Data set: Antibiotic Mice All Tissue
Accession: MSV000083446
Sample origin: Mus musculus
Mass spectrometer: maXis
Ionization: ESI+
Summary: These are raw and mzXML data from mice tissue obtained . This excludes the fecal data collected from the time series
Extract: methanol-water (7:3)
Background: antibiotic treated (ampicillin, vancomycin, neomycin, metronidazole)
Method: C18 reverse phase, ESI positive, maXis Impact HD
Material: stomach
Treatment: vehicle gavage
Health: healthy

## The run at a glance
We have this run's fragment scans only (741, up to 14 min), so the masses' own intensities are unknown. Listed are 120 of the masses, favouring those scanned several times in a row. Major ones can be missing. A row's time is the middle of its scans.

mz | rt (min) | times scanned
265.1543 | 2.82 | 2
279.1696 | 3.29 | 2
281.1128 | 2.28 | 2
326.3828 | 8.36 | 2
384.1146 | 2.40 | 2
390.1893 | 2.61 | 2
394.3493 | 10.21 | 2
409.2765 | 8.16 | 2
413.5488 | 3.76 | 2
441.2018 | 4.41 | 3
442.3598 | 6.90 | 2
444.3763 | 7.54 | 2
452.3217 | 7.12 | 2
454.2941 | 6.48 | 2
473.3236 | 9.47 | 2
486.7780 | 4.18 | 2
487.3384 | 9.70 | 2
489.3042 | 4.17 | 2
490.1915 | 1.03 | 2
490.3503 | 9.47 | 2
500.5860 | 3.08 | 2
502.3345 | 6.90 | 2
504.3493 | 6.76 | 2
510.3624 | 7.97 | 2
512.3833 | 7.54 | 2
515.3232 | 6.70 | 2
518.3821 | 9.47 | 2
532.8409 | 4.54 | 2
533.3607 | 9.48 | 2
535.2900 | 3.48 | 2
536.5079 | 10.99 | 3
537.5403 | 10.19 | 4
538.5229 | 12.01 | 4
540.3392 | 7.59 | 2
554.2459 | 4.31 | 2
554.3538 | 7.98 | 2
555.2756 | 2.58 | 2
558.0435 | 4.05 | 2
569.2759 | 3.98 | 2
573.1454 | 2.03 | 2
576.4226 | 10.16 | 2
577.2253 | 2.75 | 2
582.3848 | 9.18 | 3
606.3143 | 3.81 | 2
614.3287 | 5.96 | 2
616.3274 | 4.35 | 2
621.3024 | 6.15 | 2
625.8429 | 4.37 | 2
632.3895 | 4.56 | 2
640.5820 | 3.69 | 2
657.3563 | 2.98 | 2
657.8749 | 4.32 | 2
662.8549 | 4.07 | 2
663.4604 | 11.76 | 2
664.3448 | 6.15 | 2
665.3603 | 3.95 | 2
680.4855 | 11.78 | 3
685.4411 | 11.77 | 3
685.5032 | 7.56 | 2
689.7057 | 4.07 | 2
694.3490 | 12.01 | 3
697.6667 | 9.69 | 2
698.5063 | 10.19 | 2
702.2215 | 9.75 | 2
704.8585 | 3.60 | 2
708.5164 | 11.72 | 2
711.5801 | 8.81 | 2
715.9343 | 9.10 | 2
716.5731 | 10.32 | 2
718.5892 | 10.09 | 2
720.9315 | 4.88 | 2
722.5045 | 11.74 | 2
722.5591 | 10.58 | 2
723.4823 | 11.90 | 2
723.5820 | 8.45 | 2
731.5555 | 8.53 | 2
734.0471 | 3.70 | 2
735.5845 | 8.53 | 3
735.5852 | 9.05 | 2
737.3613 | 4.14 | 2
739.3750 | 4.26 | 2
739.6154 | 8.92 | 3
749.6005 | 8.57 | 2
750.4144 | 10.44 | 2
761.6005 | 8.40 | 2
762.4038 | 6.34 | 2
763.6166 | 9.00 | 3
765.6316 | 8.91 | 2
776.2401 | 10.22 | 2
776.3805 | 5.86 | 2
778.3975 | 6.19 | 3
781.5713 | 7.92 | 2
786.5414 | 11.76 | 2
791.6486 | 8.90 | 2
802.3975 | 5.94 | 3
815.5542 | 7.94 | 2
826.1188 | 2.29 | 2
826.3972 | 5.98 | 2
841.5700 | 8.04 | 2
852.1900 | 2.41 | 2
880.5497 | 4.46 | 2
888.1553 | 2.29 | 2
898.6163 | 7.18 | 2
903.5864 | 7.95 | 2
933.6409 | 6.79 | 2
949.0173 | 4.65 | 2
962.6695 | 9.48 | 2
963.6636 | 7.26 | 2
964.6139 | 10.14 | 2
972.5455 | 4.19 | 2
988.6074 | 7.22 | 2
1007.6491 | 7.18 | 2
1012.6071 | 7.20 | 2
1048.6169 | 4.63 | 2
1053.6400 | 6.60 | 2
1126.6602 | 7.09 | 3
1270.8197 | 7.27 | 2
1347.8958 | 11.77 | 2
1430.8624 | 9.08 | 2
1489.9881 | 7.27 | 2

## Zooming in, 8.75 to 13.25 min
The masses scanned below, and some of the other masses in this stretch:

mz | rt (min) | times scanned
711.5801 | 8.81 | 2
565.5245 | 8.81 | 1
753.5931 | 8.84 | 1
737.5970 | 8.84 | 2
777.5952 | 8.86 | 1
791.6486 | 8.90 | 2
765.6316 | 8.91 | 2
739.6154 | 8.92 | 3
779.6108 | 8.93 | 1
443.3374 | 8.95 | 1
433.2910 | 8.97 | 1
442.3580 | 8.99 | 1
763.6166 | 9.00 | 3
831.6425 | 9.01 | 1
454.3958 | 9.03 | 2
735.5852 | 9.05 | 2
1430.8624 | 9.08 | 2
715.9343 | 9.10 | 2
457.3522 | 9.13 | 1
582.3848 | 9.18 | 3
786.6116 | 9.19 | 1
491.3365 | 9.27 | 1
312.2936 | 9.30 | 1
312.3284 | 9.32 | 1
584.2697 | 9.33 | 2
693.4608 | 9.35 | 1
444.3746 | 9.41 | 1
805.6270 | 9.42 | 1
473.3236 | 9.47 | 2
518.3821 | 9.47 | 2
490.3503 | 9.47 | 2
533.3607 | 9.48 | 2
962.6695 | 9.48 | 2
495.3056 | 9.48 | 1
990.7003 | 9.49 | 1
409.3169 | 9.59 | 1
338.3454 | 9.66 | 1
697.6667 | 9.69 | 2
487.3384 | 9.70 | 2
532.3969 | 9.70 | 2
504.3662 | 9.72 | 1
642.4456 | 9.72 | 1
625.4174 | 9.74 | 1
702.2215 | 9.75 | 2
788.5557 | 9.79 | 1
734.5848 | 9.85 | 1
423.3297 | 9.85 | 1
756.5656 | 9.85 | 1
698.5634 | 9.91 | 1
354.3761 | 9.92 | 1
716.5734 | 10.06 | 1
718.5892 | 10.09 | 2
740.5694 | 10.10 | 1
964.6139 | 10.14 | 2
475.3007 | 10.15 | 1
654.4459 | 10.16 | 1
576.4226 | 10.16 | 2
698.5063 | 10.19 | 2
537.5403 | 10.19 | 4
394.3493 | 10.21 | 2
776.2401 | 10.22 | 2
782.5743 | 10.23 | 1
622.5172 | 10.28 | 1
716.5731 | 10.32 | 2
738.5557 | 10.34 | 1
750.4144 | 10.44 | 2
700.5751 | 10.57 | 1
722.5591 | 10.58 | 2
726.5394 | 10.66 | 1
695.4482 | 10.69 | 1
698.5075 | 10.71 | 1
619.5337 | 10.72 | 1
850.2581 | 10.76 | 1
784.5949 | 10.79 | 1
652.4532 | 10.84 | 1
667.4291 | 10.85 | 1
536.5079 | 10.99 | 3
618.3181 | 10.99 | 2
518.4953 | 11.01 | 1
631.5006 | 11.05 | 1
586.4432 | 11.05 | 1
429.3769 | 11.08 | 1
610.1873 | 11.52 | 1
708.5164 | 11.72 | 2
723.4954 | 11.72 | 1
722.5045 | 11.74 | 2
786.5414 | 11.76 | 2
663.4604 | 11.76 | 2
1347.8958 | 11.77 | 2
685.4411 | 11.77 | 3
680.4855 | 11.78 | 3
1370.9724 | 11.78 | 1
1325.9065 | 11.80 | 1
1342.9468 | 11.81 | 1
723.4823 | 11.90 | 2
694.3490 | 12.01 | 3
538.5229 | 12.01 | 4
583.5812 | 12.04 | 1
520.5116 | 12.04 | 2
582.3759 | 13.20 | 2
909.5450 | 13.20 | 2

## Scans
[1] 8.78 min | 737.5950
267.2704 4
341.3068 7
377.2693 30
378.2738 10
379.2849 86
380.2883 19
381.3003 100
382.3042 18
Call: Tentative formulas, best first: C44H81O8+ 0.25.

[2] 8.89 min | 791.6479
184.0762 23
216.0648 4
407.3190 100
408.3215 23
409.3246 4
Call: Ion formula probably C46H88NaO8+.
Peaks:
407.3190: C25H43O4+

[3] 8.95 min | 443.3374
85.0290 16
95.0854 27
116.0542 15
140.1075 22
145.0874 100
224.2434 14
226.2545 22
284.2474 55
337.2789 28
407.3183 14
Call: Losses from the precursor: 2 H2O to 407.3183. By mass alone: 85.0290 C4H5O2+.

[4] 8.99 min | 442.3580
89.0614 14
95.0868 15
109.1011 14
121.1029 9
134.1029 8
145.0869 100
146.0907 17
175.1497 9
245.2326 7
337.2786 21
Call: By mass alone: 121.1029 C9H13+, 95.0868 C7H11+, 89.0614 C4H9O2+.

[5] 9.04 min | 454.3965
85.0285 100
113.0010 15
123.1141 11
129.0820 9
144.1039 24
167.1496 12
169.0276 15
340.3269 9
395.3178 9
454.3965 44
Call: Unknown.

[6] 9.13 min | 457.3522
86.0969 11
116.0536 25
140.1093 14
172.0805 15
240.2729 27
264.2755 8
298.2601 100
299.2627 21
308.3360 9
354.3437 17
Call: By mass alone: 86.0969 C5H12N+.

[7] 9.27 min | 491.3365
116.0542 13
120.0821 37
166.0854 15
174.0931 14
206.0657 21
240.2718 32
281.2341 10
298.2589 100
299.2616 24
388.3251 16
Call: Ion C28H47N2O3S+, likely [M+H]+ of C28H46N2O3S; structure open. Class: Carboxylic acids and derivatives.
Possible structures for C28H46N2O3S [M+H]+ (probability):
CCCCCCCCCCCCCCCC1NC(C(=O)NC(Cc2ccccc2)C(=O)O)CS1 (in silico) 0.19
other 0.81
Peaks:
298.2589: C18H36NS+ (C10H11NO3 lost)
166.0854: C9H12NO2+
120.0821: C8H10N+
116.0542: C5H10NS+

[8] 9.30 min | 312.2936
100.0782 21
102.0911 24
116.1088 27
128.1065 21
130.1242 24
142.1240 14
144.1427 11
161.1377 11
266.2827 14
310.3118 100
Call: By mass alone: 142.1240 C8H16NO+, 130.1242 C7H16NO+.

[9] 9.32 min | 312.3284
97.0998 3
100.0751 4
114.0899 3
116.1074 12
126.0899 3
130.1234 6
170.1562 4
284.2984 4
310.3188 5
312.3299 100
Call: Losses from the precursor: C2H4 to 284.2984. By mass alone: 97.0998 C7H13+.

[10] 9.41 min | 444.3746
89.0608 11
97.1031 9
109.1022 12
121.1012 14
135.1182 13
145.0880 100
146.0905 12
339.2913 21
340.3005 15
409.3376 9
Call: By mass alone: 135.1182 C10H15+, 109.1022 C8H13+, 89.0608 C4H9O2+.

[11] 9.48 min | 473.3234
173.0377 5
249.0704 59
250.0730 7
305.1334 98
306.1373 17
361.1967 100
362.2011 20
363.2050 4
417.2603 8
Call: Ion formula probably C29H46O3P+. A better scan would help confirm this.

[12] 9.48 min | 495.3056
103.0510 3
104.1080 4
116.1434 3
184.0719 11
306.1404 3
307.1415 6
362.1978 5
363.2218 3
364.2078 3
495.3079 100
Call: By mass alone: 116.1434 C7H18N+, 104.1080 C5H14NO+. Possible markers: 104.1080 (choline).

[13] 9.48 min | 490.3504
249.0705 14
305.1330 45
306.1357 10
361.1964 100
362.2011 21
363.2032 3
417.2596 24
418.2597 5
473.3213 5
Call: Tentative formulas, best first: C24H48N3O7+ 0.14.

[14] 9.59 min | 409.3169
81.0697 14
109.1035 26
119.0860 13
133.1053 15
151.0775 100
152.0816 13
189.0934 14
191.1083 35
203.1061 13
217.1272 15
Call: By mass alone: 119.0860 C9H11+.

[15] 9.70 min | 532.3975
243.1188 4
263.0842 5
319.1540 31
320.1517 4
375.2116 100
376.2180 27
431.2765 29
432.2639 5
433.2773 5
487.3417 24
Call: The ion is C32H55NO3P+. Class: Benzene and substituted derivatives. A better scan would help confirm this.
Peaks:
432.2639: C25H39NO3P+ (C7H16 lost)
375.2116: C22H32O3P+ (C10H23N lost)
243.1188: C19H15+

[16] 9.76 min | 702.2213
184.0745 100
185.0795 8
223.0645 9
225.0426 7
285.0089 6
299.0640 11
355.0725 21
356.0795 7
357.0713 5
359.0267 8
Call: Reads as siloxane background ion.

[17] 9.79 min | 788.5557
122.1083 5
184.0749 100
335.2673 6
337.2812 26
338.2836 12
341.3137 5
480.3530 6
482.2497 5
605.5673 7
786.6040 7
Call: Lipid: PC O-38:8 (C46H78NO7P, [M+H]+).
Peaks:
605.5673: C43H73O+ (C3H6NO6P lost)

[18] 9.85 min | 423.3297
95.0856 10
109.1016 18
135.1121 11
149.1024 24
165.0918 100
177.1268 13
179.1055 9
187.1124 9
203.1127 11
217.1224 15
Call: By mass alone: 109.1016 C8H13+.

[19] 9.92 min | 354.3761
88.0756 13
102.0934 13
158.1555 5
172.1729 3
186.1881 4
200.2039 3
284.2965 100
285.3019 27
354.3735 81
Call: Ion C23H48NO+, likely [M+H]+ of C23H47NO; structure open. Class: Fatty Acyls.
Peaks:
354.3735: C23H48NO+ precursor
284.2965: C18H38NO+ (C5H10 lost)
158.1555: C9H20NO+ (C14H28 lost)
88.0756: C4H10NO+

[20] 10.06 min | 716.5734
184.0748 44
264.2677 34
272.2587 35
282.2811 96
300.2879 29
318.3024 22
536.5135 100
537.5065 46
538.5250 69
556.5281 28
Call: Losses from the precursor: C6H12O6 to 536.5135. Tentative formulas, best first: C40H78NO9+ 0.13.

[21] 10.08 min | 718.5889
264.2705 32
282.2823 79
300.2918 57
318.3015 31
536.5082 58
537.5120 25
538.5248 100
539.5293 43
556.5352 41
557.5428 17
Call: Ion C40H80NO9+, likely [M+H]+ of C40H79NO9; structure open. Class: Fatty Acyls.
Peaks:
556.5352: C34H70NO4+ (C6H10O5 lost)
538.5248: C34H68NO3+ (C6H12O6 lost)
536.5082: C34H66NO3+ (C6H14O6 lost)
318.3015: C18H40NO3+
300.2918: C18H38NO2+
264.2705: C18H34N+

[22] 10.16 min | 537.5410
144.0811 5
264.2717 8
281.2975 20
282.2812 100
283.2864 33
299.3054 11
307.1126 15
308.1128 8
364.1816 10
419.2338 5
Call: [M+H]+ of C34H68N2O2; a weak lead is N-[2-(hexadecanoylamino)ethyl]hexadecanamide, CCCCCCCCCCCCCCCC(=O)NCCNC(=O)CCCCCCCCCCCCCCC or something close to it. Class: Fatty Acyls.
Peaks:
299.3054: C18H39N2O+
282.2812: C18H36NO+
281.2975: C18H37N2+

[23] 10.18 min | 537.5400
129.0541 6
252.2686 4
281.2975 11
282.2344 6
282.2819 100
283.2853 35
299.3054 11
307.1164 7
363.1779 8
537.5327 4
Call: [M+H]+ of C34H68N2O2; a weak lead is N-[2-(hexadecanoylamino)ethyl]hexadecanamide, CCCCCCCCCCCCCCCC(=O)NCCNC(=O)CCCCCCCCCCCCCCC or something close to it. Class: Fatty Acyls.
Peaks:
537.5327: C34H69N2O2+ precursor
299.3054: C18H39N2O+
282.2819: C18H36NO+
281.2975: C18H37N2+
252.2686: C17H34N+

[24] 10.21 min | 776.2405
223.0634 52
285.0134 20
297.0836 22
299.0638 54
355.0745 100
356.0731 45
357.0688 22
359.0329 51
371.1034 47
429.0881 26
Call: Reads as siloxane background ion.

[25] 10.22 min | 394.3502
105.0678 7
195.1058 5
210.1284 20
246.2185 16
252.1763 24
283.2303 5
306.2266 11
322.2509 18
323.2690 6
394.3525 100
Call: Tentative formulas, best first: C28H44N+ 0.14.

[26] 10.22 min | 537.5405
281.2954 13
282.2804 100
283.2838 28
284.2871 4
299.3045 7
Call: [M+H]+ of C34H68N2O2; a weak lead is N-[2-(hexadecanoylamino)ethyl]hexadecanamide, CCCCCCCCCCCCCCCC(=O)NCCNC(=O)CCCCCCCCCCCCCCC or something close to it. Class: Fatty Acyls.
Peaks:
299.3045: C18H39N2O+
282.2804: C18H36NO+
281.2954: C18H37N2+

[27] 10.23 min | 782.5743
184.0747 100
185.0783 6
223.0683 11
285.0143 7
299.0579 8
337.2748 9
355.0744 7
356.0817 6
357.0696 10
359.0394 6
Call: Likely the lipid PC 36:4 (C44H80NO8P, [M+H]+).
Peaks:
337.2748: C21H37O3+
285.0143: C11H10O7P+

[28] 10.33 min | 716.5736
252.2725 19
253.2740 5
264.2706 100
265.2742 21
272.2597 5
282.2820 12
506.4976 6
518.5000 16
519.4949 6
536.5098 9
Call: Ion C40H78NO9+, likely [M+H]+ of C40H77NO9; structure open. Class: Sphingolipids.
Peaks:
519.4949: C38H63+
506.4976: C33H64NO2+
282.2820: C18H36NO+
272.2597: C16H34NO2+
264.2706: C18H34N+

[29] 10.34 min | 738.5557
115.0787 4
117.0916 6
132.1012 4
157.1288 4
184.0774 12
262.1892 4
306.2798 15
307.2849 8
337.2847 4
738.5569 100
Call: Appears at about the same time as scan 28, and together they fit one molecule, C40H77NO9, as [M+H]+ there and [M+Na]+ here. Tentatively the lipid HexCer 34:1;O3 (C40H77NO9, [M+Na]+). Another ion of the same compound would help confirm this.
Peaks:
738.5569: C40H77NNaO9+ precursor
184.0774: C12H10NO+
132.1012: C6H14NO2+
117.0916: C6H13O2+

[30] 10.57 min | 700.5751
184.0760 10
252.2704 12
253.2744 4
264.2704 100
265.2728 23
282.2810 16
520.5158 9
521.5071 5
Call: Level 3: HexCer 18:1;O2/16:0 | C40H77NO8 | [M+H]+.
Peaks:
521.5071: C38H65+
282.2810: C18H36NO+
264.2704: C18H34N+
252.2704: C17H34N+

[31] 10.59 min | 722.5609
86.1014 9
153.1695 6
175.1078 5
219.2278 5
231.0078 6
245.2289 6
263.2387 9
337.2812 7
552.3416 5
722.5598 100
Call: Appears at about the same time as scan 30, and together they fit one molecule, C40H77NO8, as [M+H]+ there and [M+Na]+ here. That would make the ion C40H77NNaO8+.

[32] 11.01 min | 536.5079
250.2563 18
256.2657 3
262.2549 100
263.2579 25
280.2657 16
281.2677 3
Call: Tentatively the lipid Cer 34:2;O2 (C34H65NO3, [M+H]+).
Peaks:
280.2657: C18H34NO+
262.2549: C18H32N+

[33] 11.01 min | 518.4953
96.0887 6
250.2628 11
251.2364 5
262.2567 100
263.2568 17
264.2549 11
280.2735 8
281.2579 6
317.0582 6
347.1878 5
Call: Ion formula probably C34H64NO2+. Much of the strong signal is not assigned to this ion.

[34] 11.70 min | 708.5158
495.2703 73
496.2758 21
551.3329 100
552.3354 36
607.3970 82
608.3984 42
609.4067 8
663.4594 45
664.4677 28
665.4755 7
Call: Losses from the precursor: C2H7N to 663.4594. Tentative formulas, best first: C37H75NO9P+ 0.29.

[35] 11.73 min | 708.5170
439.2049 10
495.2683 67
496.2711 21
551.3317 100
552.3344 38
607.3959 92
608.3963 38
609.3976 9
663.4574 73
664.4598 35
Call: Losses from the precursor: C2H7N to 663.4574. Tentative formulas, best first: C37H75NO9P+ 0.24.

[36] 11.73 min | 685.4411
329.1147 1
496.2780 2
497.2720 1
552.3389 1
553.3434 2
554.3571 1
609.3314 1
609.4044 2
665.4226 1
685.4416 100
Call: Tentatively Tris(2,4-di-tert-butylphenyl)phosphate, CC(C)(C)c1ccc(OP(=O)(Oc2ccc(C(C)(C)C)cc2C(C)(C)C)Oc2ccc(C(C)(C)C)cc2C(C)(C)C)c(C(C)(C)C)c1 (C42H63O4P, [M+Na]+). Another ion of the same compound would help confirm this.

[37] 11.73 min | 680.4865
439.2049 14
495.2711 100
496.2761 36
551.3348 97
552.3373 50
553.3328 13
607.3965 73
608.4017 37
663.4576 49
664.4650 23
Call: Appears at about the same time as scan 36, and the two masses fit one molecule, C42H63O4P, as [M+Na]+ there and [M+NH4]+ here. That would make the ion C42H67NO4P+.
Possible structures for C42H63O4P [M+NH4]+ (probability):
Tris(2,4-di-tert-butylphenyl)phosphate, CC(C)(C)c1ccc(OP(=O)(Oc2ccc(C(C)(C)C)cc2C(C)(C)C)Oc2ccc(C(C)(C)C)cc2C(C)(C)C)c(C(C)(C)C)c1 0.36
other 0.64
Peaks:
663.4576: C42H64O4P+ (NH3 lost)
607.3965: C38H56O4P+ (C4H11N lost)
495.2711: C30H40O4P+ (C12H27N lost)
439.2049: C26H32O4P+

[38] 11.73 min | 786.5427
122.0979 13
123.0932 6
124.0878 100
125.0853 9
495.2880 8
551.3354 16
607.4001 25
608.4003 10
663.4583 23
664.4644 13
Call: By mass alone: 123.0932 C7H11N2+, 122.0979 C8H12N+.

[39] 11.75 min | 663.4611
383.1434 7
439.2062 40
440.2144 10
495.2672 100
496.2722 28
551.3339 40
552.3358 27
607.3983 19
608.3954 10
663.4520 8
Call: Elutes with scan 36, and the two masses fit one molecule, C42H63O4P, as [M+Na]+ there and [M+H]+ here. Likely Tris(2,4-di-tert-butylphenyl)phosphate, CC(C)(C)c1ccc(OP(=O)(Oc2ccc(C(C)(C)C)cc2C(C)(C)C)Oc2ccc(C(C)(C)C)cc2C(C)(C)C)c(C(C)(C)C)c1 (C42H63O4P, [M+H]+). Class: Organic phosphoric acids and derivatives.
Possible structures for C42H63O4P [M+H]+ (probability):
Tris(2,4-di-tert-butylphenyl)phosphate, CC(C)(C)c1ccc(OP(=O)(Oc2ccc(C(C)(C)C)cc2C(C)(C)C)Oc2ccc(C(C)(C)C)cc2C(C)(C)C)c(C(C)(C)C)c1 0.83
other 0.17
Peaks:
663.4520: C42H64O4P+ precursor
551.3339: C34H48O4P+ (C8H16 lost)
495.2672: C30H40O4P+ (C12H24 lost)
439.2062: C26H32O4P+
383.1434: C22H24O4P+

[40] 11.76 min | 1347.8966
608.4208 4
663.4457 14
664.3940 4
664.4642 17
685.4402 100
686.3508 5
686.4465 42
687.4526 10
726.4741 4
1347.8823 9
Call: Elutes with scan 39, and the two masses fit one molecule, C42H63O4P, as [M+H]+ there and [2M+Na]+ here. That would make the ion C84H126NaO8P2+.

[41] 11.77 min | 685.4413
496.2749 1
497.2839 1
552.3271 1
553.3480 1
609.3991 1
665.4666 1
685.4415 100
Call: Elutes with scan 39, and the two masses fit one molecule, C42H63O4P, as [M+H]+ there and [M+Na]+ here. Likely Tris(2,4-di-tert-butylphenyl)phosphate, CC(C)(C)c1ccc(OP(=O)(Oc2ccc(C(C)(C)C)cc2C(C)(C)C)Oc2ccc(C(C)(C)C)cc2C(C)(C)C)c(C(C)(C)C)c1 (C42H63O4P, [M+Na]+). Another ion of the same compound would help confirm this.
Peaks:
685.4415: C42H63NaO4P+ precursor
609.3991: C36H59NaO4P+ (C6H4 lost)

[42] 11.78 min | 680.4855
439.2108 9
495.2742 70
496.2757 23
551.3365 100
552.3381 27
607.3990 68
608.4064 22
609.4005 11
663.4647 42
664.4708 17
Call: Elutes with scan 39, and together they fit one molecule, C42H63O4P, as [M+H]+ there and [M+NH4]+ here. So this ion is probably C42H67NO4P+.

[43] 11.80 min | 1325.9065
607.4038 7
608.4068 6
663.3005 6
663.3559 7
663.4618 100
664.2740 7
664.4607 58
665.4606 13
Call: Comes out with scan 39, and the two masses fit one molecule, C42H63O4P, as [M+H]+ there and [2M+H]+ here. So this ion is probably C84H127O8P2+.

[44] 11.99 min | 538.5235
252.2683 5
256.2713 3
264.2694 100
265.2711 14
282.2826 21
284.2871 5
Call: Likely the lipid Cer 34:1;O2 (C34H67NO3, [M+H]+). A better scan would help confirm this.
Peaks:
264.2694: C18H34N+
252.2683: C17H34N+

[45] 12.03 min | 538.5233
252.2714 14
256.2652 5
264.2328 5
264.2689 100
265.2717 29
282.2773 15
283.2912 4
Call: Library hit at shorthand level: Cer 18:1;O2/16:0 | C34H67NO3 | [M+H]+. Compound class: ceramide.
Peaks:
282.2773: C18H36NO+
264.2689: C18H34N+
256.2652: C16H34NO+

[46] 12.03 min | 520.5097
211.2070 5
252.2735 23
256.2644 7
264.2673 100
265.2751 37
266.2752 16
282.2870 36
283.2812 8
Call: Elutes with scan 44, and the two masses fit one molecule, C34H67NO3, as [M+H]+ there and [M+H-H2O]+ here. ceramide; Cer 18:1;O2/16:0; C34H67NO3; [M+H-H2O]+.
Peaks:
264.2673: C18H34N+
256.2644: C16H34NO+
211.2070: C14H27O+

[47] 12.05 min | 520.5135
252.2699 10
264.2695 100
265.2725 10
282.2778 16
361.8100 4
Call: Elutes with scan 44, and the two masses fit one molecule, C34H67NO3, as [M+H]+ there and [M+H-H2O]+ here. Likely the lipid Cer 34:1;O2 (C34H67NO3, [M+H-H2O]+).
Peaks:
282.2778: C18H36NO+
264.2695: C18H34N+
252.2699: C17H34N+

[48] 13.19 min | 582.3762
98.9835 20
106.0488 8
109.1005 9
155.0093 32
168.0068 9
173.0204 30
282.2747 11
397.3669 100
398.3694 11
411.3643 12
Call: Tentatively the lipid LPS 22:0 (C28H56NO9P, [M+H]+).
Peaks:
397.3669: C25H49O3+ (C3H8NO6P lost)
173.0204: C3H10O6P+
155.0093: C3H8O5P+
109.1005: C8H13+
106.0488: C3H8NO3+
98.9835: H4O4P+

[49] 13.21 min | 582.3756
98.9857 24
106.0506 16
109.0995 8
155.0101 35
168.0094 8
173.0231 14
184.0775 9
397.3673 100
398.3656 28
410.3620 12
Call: Tentatively the lipid LPS 22:0 (C28H56NO9P, [M+H]+).
Peaks:
410.3620: C25H48NO3+ (C3H9O6P lost)
398.3656: C24H48NO3+ (C4H9O6P lost)
397.3673: C25H49O3+ (C3H8NO6P lost)
184.0775: C12H10NO+
155.0101: C3H8O5P+
109.0995: C8H13+
106.0506: C3H8NO3+
98.9857: H4O4P+

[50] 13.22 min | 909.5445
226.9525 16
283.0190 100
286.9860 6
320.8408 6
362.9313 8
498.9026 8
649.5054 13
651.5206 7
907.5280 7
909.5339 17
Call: Ion C47H83NaO13P+, likely [M+Na]+ of C47H83O13P; structure open.

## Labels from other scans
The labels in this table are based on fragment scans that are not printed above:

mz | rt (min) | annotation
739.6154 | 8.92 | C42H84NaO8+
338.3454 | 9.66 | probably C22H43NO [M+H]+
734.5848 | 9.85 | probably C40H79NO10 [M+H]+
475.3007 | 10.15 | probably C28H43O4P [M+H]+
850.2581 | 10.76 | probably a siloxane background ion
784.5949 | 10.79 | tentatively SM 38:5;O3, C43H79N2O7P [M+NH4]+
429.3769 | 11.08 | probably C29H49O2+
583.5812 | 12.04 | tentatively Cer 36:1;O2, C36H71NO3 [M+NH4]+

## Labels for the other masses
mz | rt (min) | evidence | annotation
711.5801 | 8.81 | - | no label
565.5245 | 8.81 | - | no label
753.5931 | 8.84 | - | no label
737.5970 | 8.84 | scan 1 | no label
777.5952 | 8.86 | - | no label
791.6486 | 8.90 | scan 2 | tentatively C46H88NaO8+
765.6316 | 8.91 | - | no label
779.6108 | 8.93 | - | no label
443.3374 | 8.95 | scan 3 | no label
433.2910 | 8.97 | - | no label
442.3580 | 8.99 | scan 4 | no label
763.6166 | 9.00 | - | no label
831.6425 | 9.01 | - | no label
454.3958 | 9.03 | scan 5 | no label
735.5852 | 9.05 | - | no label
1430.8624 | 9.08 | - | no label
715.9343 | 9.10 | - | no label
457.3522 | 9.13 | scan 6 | no label
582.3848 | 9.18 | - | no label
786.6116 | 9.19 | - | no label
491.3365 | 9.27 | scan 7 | probably C28H46N2O3S [M+H]+
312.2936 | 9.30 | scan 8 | no label
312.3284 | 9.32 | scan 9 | no label
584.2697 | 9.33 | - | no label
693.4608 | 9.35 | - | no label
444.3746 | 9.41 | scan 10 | no label
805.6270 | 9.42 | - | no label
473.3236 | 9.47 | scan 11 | tentatively C29H46O3P+
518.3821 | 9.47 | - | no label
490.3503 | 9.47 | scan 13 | no label
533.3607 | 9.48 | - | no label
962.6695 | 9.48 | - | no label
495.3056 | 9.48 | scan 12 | no label
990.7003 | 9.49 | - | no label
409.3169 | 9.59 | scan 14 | no label
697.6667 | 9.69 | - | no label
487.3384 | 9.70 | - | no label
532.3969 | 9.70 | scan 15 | probably C32H55NO3P+
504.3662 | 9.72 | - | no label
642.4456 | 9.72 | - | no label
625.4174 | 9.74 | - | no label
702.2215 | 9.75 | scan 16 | probably a siloxane background ion
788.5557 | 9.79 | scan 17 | PC O-38:8, C46H78NO7P [M+H]+
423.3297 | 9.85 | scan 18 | no label
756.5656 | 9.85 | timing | probably [M+Na]+ of the molecule that gives 734.5848 (C40H79NO10)
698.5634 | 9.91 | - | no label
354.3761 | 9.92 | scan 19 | probably C23H47NO [M+H]+
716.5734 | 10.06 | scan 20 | no label
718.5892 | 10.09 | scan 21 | probably C40H79NO9 [M+H]+
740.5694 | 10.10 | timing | probably [M+Na]+ of the molecule that gives 718.5892 (C40H79NO9)
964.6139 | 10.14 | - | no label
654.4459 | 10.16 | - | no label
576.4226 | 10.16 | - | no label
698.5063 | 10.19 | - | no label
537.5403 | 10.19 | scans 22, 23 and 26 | tentatively N-[2-(hexadecanoylamino)ethyl]hexadecanamide or an isomer, C34H68N2O2 [M+H]+, usually a lab contaminant
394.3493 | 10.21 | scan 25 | no label
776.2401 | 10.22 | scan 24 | probably a siloxane background ion
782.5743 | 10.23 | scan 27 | likely PC 36:4, C44H80NO8P [M+H]+
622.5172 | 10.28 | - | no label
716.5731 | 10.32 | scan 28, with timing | probably [M+H]+ of the molecule that gives 738.5557 (tentatively HexCer 34:1;O3)
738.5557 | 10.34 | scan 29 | tentatively HexCer 34:1;O3, C40H77NO9 [M+Na]+
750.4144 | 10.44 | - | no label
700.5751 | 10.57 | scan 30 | HexCer 18:1;O2/16:0, C40H77NO8 [M+H]+
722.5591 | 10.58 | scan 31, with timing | probably [M+Na]+ of the molecule that gives 700.5751 (HexCer 18:1;O2/16:0)
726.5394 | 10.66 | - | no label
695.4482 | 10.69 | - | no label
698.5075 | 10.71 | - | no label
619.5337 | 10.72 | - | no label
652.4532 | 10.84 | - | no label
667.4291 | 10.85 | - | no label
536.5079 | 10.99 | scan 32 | tentatively Cer 34:2;O2, C34H65NO3 [M+H]+
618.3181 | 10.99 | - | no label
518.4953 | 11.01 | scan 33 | tentatively C34H64NO2+ (the spectrum may be mixed)
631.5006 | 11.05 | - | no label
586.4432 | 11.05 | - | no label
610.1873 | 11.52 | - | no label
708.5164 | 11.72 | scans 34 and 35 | no label
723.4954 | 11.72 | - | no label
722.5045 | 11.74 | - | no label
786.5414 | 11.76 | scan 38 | no label
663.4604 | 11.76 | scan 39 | likely Tris(2,4-di-tert-butylphenyl)phosphate, C42H63O4P [M+H]+, usually a lab contaminant
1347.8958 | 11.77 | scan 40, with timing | probably [2M+Na]+ of the molecule that gives 663.4604 (likely Tris(2,4-di-tert-butylphenyl)phosphate), usually a lab contaminant
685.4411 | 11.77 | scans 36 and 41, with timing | probably [M+Na]+ of the molecule that gives 663.4604 (likely Tris(2,4-di-tert-butylphenyl)phosphate), usually a lab contaminant
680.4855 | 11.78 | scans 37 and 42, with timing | probably [M+NH4]+ of the molecule that gives 663.4604 (likely Tris(2,4-di-tert-butylphenyl)phosphate), usually a lab contaminant
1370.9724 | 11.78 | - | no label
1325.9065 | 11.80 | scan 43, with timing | probably [2M+H]+ of the molecule that gives 663.4604 (likely Tris(2,4-di-tert-butylphenyl)phosphate), usually a lab contaminant
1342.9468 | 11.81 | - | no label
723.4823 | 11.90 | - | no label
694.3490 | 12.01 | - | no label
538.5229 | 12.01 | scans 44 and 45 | likely Cer 34:1;O2, C34H67NO3 [M+H]+
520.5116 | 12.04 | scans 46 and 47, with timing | probably [M+H-H2O]+ of the molecule that gives 538.5229 (likely Cer 34:1;O2)
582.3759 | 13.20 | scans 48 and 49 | tentatively LPS 22:0, C28H56NO9P [M+H]+
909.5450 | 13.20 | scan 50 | probably C47H83O13P [M+Na]+

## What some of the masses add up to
- At 9.85 min, 2 masses probably come from one molecule, C40H79NO10: 734.5848 [M+H]+ and 756.5656 [M+Na]+.
- At 10.09 min, 2 masses probably come from one molecule, C40H79NO9: 718.5892 [M+H]+ and 740.5694 [M+Na]+.
- At 10.34 min, 2 masses probably come from one molecule, tentatively HexCer 34:1;O3 (C40H77NO9): 738.5557 [M+Na]+ and 716.5731 [M+H]+.
- At 10.57 min, 2 masses probably come from one molecule, HexCer 18:1;O2/16:0 (C40H77NO8): 700.5751 [M+H]+ and 722.5591 [M+Na]+.
- At 11.76 min, 5 masses probably come from one molecule, likely Tris(2,4-di-tert-butylphenyl)phosphate (C42H63O4P), usually a lab contaminant: 663.4604 [M+H]+, 685.4411 [M+Na]+, 680.4855 [M+NH4]+, 1325.9065 [2M+H]+ and 1347.8958 [2M+Na]+.
- At 12.01 min, 2 masses probably come from one molecule, likely Cer 34:1;O2 (C34H67NO3): 538.5229 [M+H]+ and 520.5116 [M+H-H2O]+.